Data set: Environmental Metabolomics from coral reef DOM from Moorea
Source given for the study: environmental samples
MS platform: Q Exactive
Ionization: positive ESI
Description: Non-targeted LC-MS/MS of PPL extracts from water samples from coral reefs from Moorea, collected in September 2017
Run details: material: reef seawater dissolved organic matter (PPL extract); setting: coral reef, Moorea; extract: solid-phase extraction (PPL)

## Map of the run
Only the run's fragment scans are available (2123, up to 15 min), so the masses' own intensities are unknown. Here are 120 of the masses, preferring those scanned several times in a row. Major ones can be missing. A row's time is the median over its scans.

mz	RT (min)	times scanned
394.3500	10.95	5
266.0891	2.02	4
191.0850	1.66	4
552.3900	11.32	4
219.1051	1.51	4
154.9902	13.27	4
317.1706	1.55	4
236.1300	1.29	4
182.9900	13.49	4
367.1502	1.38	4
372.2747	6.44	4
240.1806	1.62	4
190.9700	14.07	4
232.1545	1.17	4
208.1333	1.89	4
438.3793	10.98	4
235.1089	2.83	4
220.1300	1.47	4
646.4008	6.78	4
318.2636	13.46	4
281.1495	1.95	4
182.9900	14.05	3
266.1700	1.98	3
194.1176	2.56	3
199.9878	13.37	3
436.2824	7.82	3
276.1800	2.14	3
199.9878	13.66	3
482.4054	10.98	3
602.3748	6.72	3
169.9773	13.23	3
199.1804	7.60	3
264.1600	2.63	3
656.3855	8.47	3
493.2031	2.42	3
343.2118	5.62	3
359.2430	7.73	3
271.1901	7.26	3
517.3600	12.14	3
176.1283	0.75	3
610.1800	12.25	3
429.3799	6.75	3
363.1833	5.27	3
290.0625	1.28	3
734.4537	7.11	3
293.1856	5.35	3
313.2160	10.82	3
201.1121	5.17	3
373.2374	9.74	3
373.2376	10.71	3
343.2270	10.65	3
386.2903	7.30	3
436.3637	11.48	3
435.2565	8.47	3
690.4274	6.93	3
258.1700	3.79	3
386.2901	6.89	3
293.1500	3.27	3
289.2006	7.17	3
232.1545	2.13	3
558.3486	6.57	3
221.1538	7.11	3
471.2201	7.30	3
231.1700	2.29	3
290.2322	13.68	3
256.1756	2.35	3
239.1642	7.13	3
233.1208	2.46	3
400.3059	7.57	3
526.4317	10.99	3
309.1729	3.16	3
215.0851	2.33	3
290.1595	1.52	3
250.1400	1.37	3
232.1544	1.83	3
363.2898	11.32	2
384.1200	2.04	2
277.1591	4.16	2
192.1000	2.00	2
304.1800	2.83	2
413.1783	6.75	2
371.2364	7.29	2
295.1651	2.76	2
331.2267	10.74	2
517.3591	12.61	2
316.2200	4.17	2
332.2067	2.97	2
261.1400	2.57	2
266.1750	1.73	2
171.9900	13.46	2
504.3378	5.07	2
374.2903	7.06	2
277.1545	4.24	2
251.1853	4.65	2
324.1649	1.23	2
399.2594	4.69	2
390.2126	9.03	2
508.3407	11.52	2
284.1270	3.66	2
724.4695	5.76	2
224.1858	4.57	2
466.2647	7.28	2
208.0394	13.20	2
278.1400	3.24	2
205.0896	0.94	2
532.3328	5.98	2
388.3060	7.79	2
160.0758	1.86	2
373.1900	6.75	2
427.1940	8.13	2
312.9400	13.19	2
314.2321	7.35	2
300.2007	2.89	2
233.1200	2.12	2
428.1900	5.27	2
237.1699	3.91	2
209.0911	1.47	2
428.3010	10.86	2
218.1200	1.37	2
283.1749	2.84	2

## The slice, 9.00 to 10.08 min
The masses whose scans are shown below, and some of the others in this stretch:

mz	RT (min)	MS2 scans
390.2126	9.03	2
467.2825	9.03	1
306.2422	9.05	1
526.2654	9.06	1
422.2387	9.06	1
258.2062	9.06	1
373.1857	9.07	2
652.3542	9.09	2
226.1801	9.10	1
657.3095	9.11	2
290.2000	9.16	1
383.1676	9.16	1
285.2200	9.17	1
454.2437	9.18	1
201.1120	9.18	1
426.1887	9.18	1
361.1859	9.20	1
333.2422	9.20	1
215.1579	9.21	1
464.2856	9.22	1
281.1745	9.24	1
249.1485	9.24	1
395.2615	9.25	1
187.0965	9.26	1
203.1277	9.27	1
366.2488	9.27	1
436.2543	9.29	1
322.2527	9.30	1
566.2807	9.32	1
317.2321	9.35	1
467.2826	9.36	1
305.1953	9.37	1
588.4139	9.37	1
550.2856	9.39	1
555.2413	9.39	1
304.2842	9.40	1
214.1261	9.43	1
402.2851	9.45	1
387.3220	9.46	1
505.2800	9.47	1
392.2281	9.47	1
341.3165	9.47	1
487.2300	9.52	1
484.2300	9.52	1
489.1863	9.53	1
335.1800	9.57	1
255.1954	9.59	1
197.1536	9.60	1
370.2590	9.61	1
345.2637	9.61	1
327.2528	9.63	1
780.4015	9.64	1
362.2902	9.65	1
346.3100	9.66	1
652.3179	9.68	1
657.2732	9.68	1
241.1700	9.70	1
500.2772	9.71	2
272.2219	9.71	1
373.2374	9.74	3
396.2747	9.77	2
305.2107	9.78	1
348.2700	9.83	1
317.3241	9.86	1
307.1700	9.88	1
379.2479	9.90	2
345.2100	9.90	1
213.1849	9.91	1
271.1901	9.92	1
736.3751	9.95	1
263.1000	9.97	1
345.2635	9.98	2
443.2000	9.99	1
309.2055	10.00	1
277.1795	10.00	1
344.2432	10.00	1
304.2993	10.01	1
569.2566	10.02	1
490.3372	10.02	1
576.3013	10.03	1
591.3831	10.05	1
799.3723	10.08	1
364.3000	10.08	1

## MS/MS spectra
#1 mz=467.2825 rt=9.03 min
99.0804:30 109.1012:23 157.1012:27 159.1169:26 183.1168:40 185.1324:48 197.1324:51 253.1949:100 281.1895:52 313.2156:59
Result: Low-mass fragments fit 159.1169 C12H15+, 157.1012 C12H13+, 109.1012 C8H13+, 99.0804 C6H11O+.

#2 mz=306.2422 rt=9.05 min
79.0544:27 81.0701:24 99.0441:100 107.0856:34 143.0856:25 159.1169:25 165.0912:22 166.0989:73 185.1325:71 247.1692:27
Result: Neutral losses: C3H9N to 247.1692. Ranked ion formulas (unconfirmed): C19H32NO2+, score 0.80. Assuming C19H32NO2+: fragment formulas: 247.1692 C16H23O2+, 165.0912 C10H13O2+, 159.1169 C12H15+, 143.0856 C11H11+, 107.0856 C8H11+, 99.0441 C5H7O2+, 81.0701 C6H9+, 79.0544 C6H7+.

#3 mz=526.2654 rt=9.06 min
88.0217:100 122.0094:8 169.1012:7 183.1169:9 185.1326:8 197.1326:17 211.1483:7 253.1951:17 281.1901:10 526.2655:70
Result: Low-mass fragments fit 169.1012 C13H13+. Ranked ion formulas (unconfirmed): C27H44NO5S2+, score 0.27.

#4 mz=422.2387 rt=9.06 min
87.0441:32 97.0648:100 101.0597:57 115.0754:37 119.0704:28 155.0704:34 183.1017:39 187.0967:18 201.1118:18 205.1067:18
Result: Likely formula C19H32O9 ([M+NH4]+, ion C19H36NO9+). This scan alone may not settle the call.
Peak formulas, by exact mass:
- 87.0441 = C4H7O2+
- 97.0648 = C6H9O+
- 101.0597 = C5H9O2+
- 115.0754 = C6H11O2+
- 119.0704 = C5H11O3+
- 155.0704 = C8H11O3+
- 183.1017 = C10H15O3+
- 187.0967 = C9H15O4+
- 201.1118 = C10H17O4+
- 205.1067 = C9H17O5+

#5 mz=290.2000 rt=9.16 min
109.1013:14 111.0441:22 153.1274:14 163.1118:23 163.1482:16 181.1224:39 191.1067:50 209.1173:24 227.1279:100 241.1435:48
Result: Low-mass fragments fit 153.1274 C10H17O+, 109.1013 C8H13+.

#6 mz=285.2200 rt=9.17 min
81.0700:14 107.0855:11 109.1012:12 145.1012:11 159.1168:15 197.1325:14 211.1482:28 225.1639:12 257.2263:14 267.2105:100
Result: Ion formula C20H29O+; adduct and structure open. Class: Fatty Acyls.
Peak formulas, by exact mass:
- 81.0700 = C6H9+
- 107.0855 = C8H11+ (C12H18O lost)
- 109.1012 = C8H13+ (C12H16O lost)
- 145.1012 = C11H13+ (C9H16O lost)
- 159.1168 = C12H15+ (C8H14O lost)
- 197.1325 = C15H17+ (C5H12O lost)
- 211.1482 = C16H19+ (C4H10O lost)
- 225.1639 = C17H21+ (C3H8O lost)
- 257.2263 = C19H29+ (CO lost)
- 267.2105 = C20H27+ (H2O lost)

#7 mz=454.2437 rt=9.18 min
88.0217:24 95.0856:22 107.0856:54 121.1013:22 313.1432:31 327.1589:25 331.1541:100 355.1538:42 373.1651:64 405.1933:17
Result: Likely formula C23H32O8 ([M+NH4]+, ion C23H36NO8+).
Peak formulas, by exact mass:
- 95.0856 = C7H11+
- 107.0856 = C8H11+
- 121.1013 = C9H13+
- 327.1589 = C20H23O4+
- 355.1538 = C21H23O5+
- 373.1651 = C21H25O6+

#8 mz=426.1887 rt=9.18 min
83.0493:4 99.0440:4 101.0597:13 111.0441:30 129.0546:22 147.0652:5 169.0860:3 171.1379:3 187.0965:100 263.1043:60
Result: Likely formula C18H29ClO8 ([M+NH4]+, ion C18H33ClNO8+). Another ion of the same compound would help confirm this.
Peak formulas, by exact mass:
- 99.0440 = C5H7O2+
- 101.0597 = C5H9O2+
- 111.0441 = C6H7O2+
- 129.0546 = C6H9O3+
- 147.0652 = C6H11O4+
- 187.0965 = C9H15O4+
- 263.1043 = C12H20ClO4+ (C6H13NO4 lost)

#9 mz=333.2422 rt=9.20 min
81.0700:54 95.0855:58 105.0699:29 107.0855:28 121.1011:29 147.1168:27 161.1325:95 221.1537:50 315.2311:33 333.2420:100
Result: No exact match. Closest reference: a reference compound, CC(C=O)=CCCC(C)C1CCC(C)C12CC=C(C)C(O)C2 ([M+H-H2O]+ 287.2369), shifted by +46.0055 (+CH2O2). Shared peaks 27, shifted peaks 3. That gives C21H33O3+. The scaffold is a hypothesis.
Peak formulas, by exact mass:
- 81.0700 = C6H9+
- 95.0855 = C7H11+
- 105.0699 = C8H9+
- 107.0855 = C8H11+
- 121.1011 = C9H13+
- 147.1168 = C11H15+ (C10H18O3 lost)
- 161.1325 = C12H17+ (C9H16O3 lost)
- 221.1537 = C14H21O2+ (C7H12O lost)
- 315.2311 = C21H31O2+ (H2O lost)
- 333.2420 = precursor

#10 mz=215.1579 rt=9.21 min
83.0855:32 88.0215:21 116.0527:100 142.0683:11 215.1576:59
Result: Likely formula C11H22N2S ([M+H]+, ion C11H23N2S+).
Peak formulas, by exact mass:
- 83.0855 = C6H11+ (C5H12N2S lost)
- 88.0215 = C3H6NS+ (C8H17N lost)
- 116.0527 = C5H10NS+ (C6H13N lost)
- 142.0683 = C7H12NS+ (C4H11N lost)
- 215.1576 = precursor

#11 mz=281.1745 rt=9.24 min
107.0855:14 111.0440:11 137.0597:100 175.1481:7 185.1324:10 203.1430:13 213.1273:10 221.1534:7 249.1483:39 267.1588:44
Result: Likely formula C16H24O4 ([M+H]+, ion C16H25O4+).
Peak formulas, by exact mass:
- 107.0855 = C8H11+ (C8H14O4 lost)
- 111.0440 = C6H7O2+ (C10H18O2 lost)
- 137.0597 = C8H9O2+ (C8H16O2 lost)
- 175.1481 = C13H19+ (C3H6O4 lost)
- 185.1324 = C14H17+
- 203.1430 = C14H19O+ (C2H6O3 lost)
- 213.1273 = C15H17O+
- 221.1534 = C14H21O2+ (C2H4O2 lost)
- 249.1483 = C15H21O3+ (CH4O lost)
- 267.1588 = C15H23O4+ (CH2 lost)

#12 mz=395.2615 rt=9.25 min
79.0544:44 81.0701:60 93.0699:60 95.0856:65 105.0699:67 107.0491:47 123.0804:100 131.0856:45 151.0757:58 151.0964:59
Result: Ion formula probably C22H36NO5+. What was isolated is the M+1 isotope of that ion.

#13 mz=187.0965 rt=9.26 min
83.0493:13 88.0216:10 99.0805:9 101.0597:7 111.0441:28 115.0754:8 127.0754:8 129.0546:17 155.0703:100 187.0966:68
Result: Likely formula C9H14O4 ([M+H]+, ion C9H15O4+).
Peak formulas, by exact mass:
- 83.0493 = C5H7O+ (C4H8O3 lost)
- 99.0805 = C6H11O+ (C3H4O3 lost)
- 101.0597 = C5H9O2+ (C4H6O2 lost)
- 111.0441 = C6H7O2+ (C3H8O2 lost)
- 115.0754 = C6H11O2+ (C3H4O2 lost)
- 127.0754 = C7H11O2+ (C2H4O2 lost)
- 129.0546 = C6H9O3+ (C3H6O lost)
- 155.0703 = C8H11O3+ (CH4O lost)
- 187.0966 = precursor

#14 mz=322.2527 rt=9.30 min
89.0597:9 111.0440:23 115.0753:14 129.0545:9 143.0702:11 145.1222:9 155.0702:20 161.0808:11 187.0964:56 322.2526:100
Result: Low-mass fragments fit 145.1222 C8H17O2+, 115.0753 C6H11O2+, 111.0440 C6H7O2+, 89.0597 C4H9O2+. Possible markers: 89.0597 (polyethylene glycol unit).

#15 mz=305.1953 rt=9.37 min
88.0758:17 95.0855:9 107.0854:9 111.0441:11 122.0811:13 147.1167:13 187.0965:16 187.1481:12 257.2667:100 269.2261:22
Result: Ion formula C15H29O6+; adduct and structure open. This scan alone may not settle the call.

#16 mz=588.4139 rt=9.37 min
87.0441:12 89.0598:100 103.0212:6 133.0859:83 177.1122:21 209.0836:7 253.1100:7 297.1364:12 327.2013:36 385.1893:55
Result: Ion formula probably C28H62NO9S+.
Peak formulas, by exact mass:
- 87.0441 = C4H7O2+
- 89.0598 = C4H9O2+
- 103.0212 = C4H7OS+
- 133.0859 = C6H13O3+
- 177.1122 = C8H17O4+
- 209.0836 = C8H17O4S+
- 253.1100 = C10H21O5S+
- 297.1364 = C12H25O6S+
- 327.2013 = C14H31O8+

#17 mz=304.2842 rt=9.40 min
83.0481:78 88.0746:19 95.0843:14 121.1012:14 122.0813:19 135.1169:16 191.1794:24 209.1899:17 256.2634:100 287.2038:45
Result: Ion formula probably C17H38NO3+. This scan alone may not settle the call.
Peak formulas, by exact mass:
- 121.1012 = C9H13+
- 122.0813 = C4H12NO3+ (C13H26 lost)
- 135.1169 = C10H15+
- 191.1794 = C14H23+
- 209.1899 = C14H25O+
- 256.2634 = C16H34NO+ (CH4O2 lost)

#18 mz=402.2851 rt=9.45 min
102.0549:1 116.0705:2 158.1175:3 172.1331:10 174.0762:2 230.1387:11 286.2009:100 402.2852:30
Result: Ion formula probably C21H40NO6+.
Peak formulas, by exact mass:
- 172.1331 = C9H18NO2+
- 230.1387 = C11H20NO4+ (C10H20O2 lost)
- 286.2009 = C15H28NO4+ (C6H12O2 lost)
- 402.2852 = precursor

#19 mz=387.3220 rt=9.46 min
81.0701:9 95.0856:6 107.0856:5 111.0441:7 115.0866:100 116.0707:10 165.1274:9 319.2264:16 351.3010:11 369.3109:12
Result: Tentatively 3-hydroxyhexadecanoyl ornithine, CCCCCCCCCCCCCC(O)CC(=O)NC(CCCN)C(=O)O or a related isomer (C21H42N2O4, [M+H]+). Class: Carboxylic acids and derivatives.
Peak formulas, by exact mass:
- 81.0701 = C6H9+
- 95.0856 = C7H11+
- 107.0856 = C8H11+
- 111.0441 = C6H7O2+
- 115.0866 = C5H11N2O+
- 116.0707 = C5H10NO2+
- 165.1274 = C11H17O+
- 351.3010 = C21H39N2O2+ (2 H2O lost)
- 369.3109 = C21H41N2O3+ (H2O lost)

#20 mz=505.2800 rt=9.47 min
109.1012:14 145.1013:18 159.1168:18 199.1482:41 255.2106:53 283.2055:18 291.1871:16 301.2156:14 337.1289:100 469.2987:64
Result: Ion formula probably C28H41O8+.
Peak formulas, by exact mass:
- 109.1012 = C8H13+
- 145.1013 = C11H13+
- 159.1168 = C12H15+
- 199.1482 = C15H19+
- 255.2106 = C19H27+
- 283.2055 = C20H27O+
- 301.2156 = C20H29O2+
- 337.1289 = C17H21O7+ (C11H20O lost)

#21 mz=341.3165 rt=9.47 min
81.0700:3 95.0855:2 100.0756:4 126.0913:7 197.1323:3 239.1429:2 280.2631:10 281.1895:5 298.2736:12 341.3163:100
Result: Ion formula probably C20H41N2O2+. The call may need more than this one scan.
Peak formulas, by exact mass:
- 81.0700 = C6H9+
- 95.0855 = C7H11+
- 100.0756 = C5H10NO+
- 126.0913 = C7H12NO+
- 280.2631 = C18H34NO+ (C2H7NO lost)
- 298.2736 = C18H36NO2+ (C2H5N lost)
- 341.3163 = precursor

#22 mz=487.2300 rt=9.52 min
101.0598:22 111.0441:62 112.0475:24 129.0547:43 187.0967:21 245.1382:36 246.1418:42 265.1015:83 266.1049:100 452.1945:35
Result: Low-mass fragments fit 129.0547 C6H9O3+, 111.0441 C6H7O2+, 101.0598 C5H9O2+.

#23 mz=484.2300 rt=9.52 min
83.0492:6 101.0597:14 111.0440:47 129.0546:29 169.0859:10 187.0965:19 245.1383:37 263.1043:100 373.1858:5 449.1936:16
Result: Neutral losses: H2O + NH3 to 449.1936. Low-mass fragments fit 129.0546 C6H9O3+, 111.0440 C6H7O2+, 101.0597 C5H9O2+, 83.0492 C5H7O+. Ranked ion formulas (unconfirmed): C20H39NO10P+, score 0.36; C25H35NNaO7+, score 0.09.

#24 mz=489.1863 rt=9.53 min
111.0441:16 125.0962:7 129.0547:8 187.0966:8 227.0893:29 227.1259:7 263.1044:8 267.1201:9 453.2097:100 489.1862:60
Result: Likely formula C21H35ClO9 ([M+Na]+, ion C21H35ClNaO9+).
Peak formulas, by exact mass:
- 111.0441 = C6H7O2+
- 125.0962 = C8H13O+
- 129.0547 = C6H9O3+
- 187.0966 = C9H15O4+
- 227.0893 = C9H16NaO5+
- 227.1259 = C10H20NaO4+
- 267.1201 = C12H20NaO5+
- 453.2097 = C21H34NaO9+ (HCl lost)
- 489.1862 = precursor

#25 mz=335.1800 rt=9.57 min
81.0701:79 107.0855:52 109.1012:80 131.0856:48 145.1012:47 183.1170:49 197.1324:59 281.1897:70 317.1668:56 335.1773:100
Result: Low-mass fragments fit 145.1012 C11H13+, 131.0856 C10H11+, 109.1012 C8H13+, 107.0855 C8H11+, 81.0701 C6H9+.

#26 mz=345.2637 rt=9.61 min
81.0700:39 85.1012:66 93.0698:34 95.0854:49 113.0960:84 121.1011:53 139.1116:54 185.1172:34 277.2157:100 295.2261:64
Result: A weak lead: FA 18:1;O3 methyl ester, C19H36O5, [M+H]+.
Peak formulas, by exact mass:
- 81.0700 = C6H9+
- 85.1012 = C6H13+
- 93.0698 = C7H9+
- 95.0854 = C7H11+
- 113.0960 = C7H13O+
- 121.1011 = C9H13+
- 139.1116 = C9H15O+
- 185.1172 = C10H17O3+ (C9H20O2 lost)
- 277.2157 = C18H29O2+
- 295.2261 = C18H31O3+

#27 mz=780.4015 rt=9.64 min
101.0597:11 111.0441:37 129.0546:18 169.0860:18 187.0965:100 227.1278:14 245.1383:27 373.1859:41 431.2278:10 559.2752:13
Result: Likely formula C36H58O17 ([M+NH4]+, ion C36H62NO17+).
Peak formulas, by exact mass:
- 101.0597 = C5H9O2+
- 111.0441 = C6H7O2+
- 129.0546 = C6H9O3+
- 169.0860 = C9H13O3+
- 187.0965 = C9H15O4+
- 227.1278 = C12H19O4+
- 245.1383 = C12H21O5+
- 373.1859 = C18H29O8+
- 431.2278 = C21H35O9+
- 559.2752 = C27H43O12+

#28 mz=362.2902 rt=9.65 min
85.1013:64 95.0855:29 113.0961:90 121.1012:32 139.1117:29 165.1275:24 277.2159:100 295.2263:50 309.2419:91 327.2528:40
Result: Elutes with scan 26, and the two masses fit one molecule, C19H36O5, as [M+H]+ there and [M+NH4]+ here. A weak lead: FA 18:1;O3 methyl ester, C19H36O5, [M+NH4]+.
Peak formulas, by exact mass:
- 85.1013 = C6H13+
- 95.0855 = C7H11+
- 113.0961 = C7H13O+
- 121.1012 = C9H13+
- 139.1117 = C9H15O+
- 165.1275 = C11H17O+
- 277.2159 = C18H29O2+
- 295.2263 = C18H31O3+
- 309.2419 = C19H33O3+ (2 H2O + NH3 lost)
- 327.2528 = C19H35O4+ (H2O + NH3 lost)

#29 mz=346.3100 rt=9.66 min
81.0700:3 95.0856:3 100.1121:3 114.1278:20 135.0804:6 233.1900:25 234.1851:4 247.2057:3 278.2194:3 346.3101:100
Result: Ion formula C23H40NO+; adduct and structure open. This scan alone may not settle the call.
Peak formulas, by exact mass:
- 81.0700 = C6H9+
- 95.0856 = C7H11+
- 100.1121 = C6H14N+
- 114.1278 = C7H16N+
- 135.0804 = C9H11O+
- 233.1900 = C16H25O+ (C7H15N lost)
- 234.1851 = C15H24NO+ (C8H16 lost)
- 247.2057 = C17H27O+ (C6H13N lost)
- 346.3101 = precursor

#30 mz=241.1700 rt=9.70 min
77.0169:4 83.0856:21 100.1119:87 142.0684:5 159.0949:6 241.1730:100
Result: Ranked ion formulas (unconfirmed): C16H21N2+, score 0.67. The first would be C16H20N2 as [M+H]+. Assuming C16H21N2+: fragments: 100.1119 C6H14N+, 83.0856 C6H11+.

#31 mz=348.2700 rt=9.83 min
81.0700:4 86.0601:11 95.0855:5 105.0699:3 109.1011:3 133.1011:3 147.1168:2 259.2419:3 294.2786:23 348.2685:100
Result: Low-mass fragments fit 147.1168 C11H15+, 133.1011 C10H13+, 109.1011 C8H13+, 105.0699 C8H9+, 95.0855 C7H11+, 86.0601 C4H8NO+, 81.0700 C6H9+.

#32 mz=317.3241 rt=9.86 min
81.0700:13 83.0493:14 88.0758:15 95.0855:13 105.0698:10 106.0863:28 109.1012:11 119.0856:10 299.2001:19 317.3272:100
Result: Low-mass fragments fit 109.1012 C8H13+, 106.0863 C4H12NO2+, 105.0698 C8H9+, 95.0855 C7H11+, 88.0758 C4H10NO+, 83.0493 C5H7O+, 81.0700 C6H9+.

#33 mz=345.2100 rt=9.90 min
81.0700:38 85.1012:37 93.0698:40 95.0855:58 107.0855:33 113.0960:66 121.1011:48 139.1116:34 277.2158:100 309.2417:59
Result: Low-mass fragments fit 139.1116 C9H15O+, 121.1011 C9H13+, 113.0960 C7H13O+, 107.0855 C8H11+, 95.0855 C7H11+, 93.0698 C7H9+, 85.1012 C6H13+, 81.0700 C6H9+.

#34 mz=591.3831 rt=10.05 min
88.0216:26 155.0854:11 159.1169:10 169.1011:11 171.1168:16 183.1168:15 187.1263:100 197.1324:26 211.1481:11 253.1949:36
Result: Low-mass fragments fit 171.1168 C13H15+, 169.1011 C13H13+, 159.1169 C12H15+, 155.0854 C12H11+. Ranked ion formulas (unconfirmed): C33H55N2O5S+, score 0.12.

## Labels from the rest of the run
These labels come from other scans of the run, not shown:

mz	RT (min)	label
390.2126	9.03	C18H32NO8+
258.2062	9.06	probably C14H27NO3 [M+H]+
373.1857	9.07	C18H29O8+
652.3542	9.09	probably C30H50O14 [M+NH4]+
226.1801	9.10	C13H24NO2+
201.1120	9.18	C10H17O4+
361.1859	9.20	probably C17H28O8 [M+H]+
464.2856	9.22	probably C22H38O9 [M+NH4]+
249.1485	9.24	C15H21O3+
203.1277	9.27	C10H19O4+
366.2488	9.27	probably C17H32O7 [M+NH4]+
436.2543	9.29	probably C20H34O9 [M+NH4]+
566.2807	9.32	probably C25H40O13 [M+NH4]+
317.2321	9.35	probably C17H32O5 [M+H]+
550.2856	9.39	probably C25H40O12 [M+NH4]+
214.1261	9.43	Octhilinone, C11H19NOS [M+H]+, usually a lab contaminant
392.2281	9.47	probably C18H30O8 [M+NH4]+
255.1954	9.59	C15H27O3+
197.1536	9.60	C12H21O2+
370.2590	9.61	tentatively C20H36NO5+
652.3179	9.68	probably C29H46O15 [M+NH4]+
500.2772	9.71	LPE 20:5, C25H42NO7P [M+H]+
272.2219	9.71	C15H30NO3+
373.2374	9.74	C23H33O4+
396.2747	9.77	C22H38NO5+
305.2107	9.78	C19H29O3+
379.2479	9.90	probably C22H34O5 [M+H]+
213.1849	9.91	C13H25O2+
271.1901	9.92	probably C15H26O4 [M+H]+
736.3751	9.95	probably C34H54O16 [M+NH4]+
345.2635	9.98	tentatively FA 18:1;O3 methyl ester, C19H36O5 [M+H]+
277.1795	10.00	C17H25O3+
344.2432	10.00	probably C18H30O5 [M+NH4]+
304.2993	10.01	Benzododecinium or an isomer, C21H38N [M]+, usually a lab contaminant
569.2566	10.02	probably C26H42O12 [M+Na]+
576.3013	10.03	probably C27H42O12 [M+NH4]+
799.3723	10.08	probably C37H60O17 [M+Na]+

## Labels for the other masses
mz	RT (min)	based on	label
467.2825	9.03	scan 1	not assigned
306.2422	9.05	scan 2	not assigned
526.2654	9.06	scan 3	not assigned
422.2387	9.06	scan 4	probably C19H32O9 [M+NH4]+
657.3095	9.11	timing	probably [M+Na]+ of the molecule that gives 652.3542 (C30H50O14)
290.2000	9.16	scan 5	not assigned
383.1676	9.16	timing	probably [M+Na]+ of the molecule that gives 361.1859 (C17H28O8)
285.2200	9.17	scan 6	C20H29O+
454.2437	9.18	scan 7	probably C23H32O8 [M+NH4]+
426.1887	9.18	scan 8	probably C18H29ClO8 [M+NH4]+
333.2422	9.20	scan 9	C21H33O3+
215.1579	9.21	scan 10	probably C11H22N2S [M+H]+
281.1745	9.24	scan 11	probably C16H24O4 [M+H]+
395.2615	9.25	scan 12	perhaps an isotope peak of C22H36NO5+
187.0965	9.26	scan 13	probably C9H14O4 [M+H]+
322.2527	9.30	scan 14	not assigned
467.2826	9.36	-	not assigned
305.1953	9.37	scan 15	probably C15H29O6+
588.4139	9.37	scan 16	tentatively C28H62NO9S+
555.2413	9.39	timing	probably [M+Na]+ of the molecule that gives 550.2856 (C25H40O12)
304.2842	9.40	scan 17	tentatively C17H38NO3+
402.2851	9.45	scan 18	tentatively C21H40NO6+
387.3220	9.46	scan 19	tentatively 3-hydroxyhexadecanoyl ornithine or an isomer, C21H42N2O4 [M+H]+
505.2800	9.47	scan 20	tentatively C28H41O8+
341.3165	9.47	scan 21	tentatively C20H41N2O2+
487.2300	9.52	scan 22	not assigned
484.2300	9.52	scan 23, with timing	probably [M+NH4]+ of the molecule that gives 489.1863 (C21H35ClO9)
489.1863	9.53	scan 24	probably C21H35ClO9 [M+Na]+
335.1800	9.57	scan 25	not assigned
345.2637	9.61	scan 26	tentatively FA 18:1;O3 methyl ester, C19H36O5 [M+H]+
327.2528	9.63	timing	probably [M+H-H2O]+ of the molecule that gives 345.2637 (tentatively FA 18:1;O3 methyl ester)
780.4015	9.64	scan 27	probably C36H58O17 [M+NH4]+
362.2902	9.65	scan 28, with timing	probably [M+NH4]+ of the molecule that gives 345.2637 (tentatively FA 18:1;O3 methyl ester)
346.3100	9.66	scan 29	probably C23H40NO+
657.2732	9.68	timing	probably [M+Na]+ of the molecule that gives 652.3179 (C29H46O15)
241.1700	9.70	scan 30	not assigned
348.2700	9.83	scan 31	not assigned
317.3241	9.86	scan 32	not assigned
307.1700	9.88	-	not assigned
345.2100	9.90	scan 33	not assigned
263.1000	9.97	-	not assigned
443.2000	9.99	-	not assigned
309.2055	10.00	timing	probably [M+H-H2O]+ of the molecule that gives 344.2432 (C18H30O5)
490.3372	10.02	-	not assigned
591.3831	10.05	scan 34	not assigned
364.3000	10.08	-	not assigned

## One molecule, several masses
- At 9.09 min, 2 masses probably come from one molecule, C30H50O14: 652.3542 [M+NH4]+ and 657.3095 [M+Na]+.
- At 9.20 min, 2 masses probably come from one molecule, C17H28O8: 361.1859 [M+H]+ and 383.1676 [M+Na]+.
- At 9.39 min, 2 masses probably come from one molecule, C25H40O12: 550.2856 [M+NH4]+ and 555.2413 [M+Na]+.
- At 9.53 min, 2 masses probably come from one molecule, C21H35ClO9: 489.1863 [M+Na]+ and 484.2300 [M+NH4]+.
- At 9.61 min, 3 masses probably come from one molecule, tentatively FA 18:1;O3 methyl ester (C19H36O5): 345.2637 [M+H]+, 362.2902 [M+NH4]+ and 327.2528 [M+H-H2O]+.
- At 9.68 min, 2 masses probably come from one molecule, C29H46O15: 652.3179 [M+NH4]+ and 657.2732 [M+Na]+.
- At 10.00 min, 2 masses probably come from one molecule, C18H30O5: 344.2432 [M+NH4]+ and 309.2055 [M+H-H2O]+.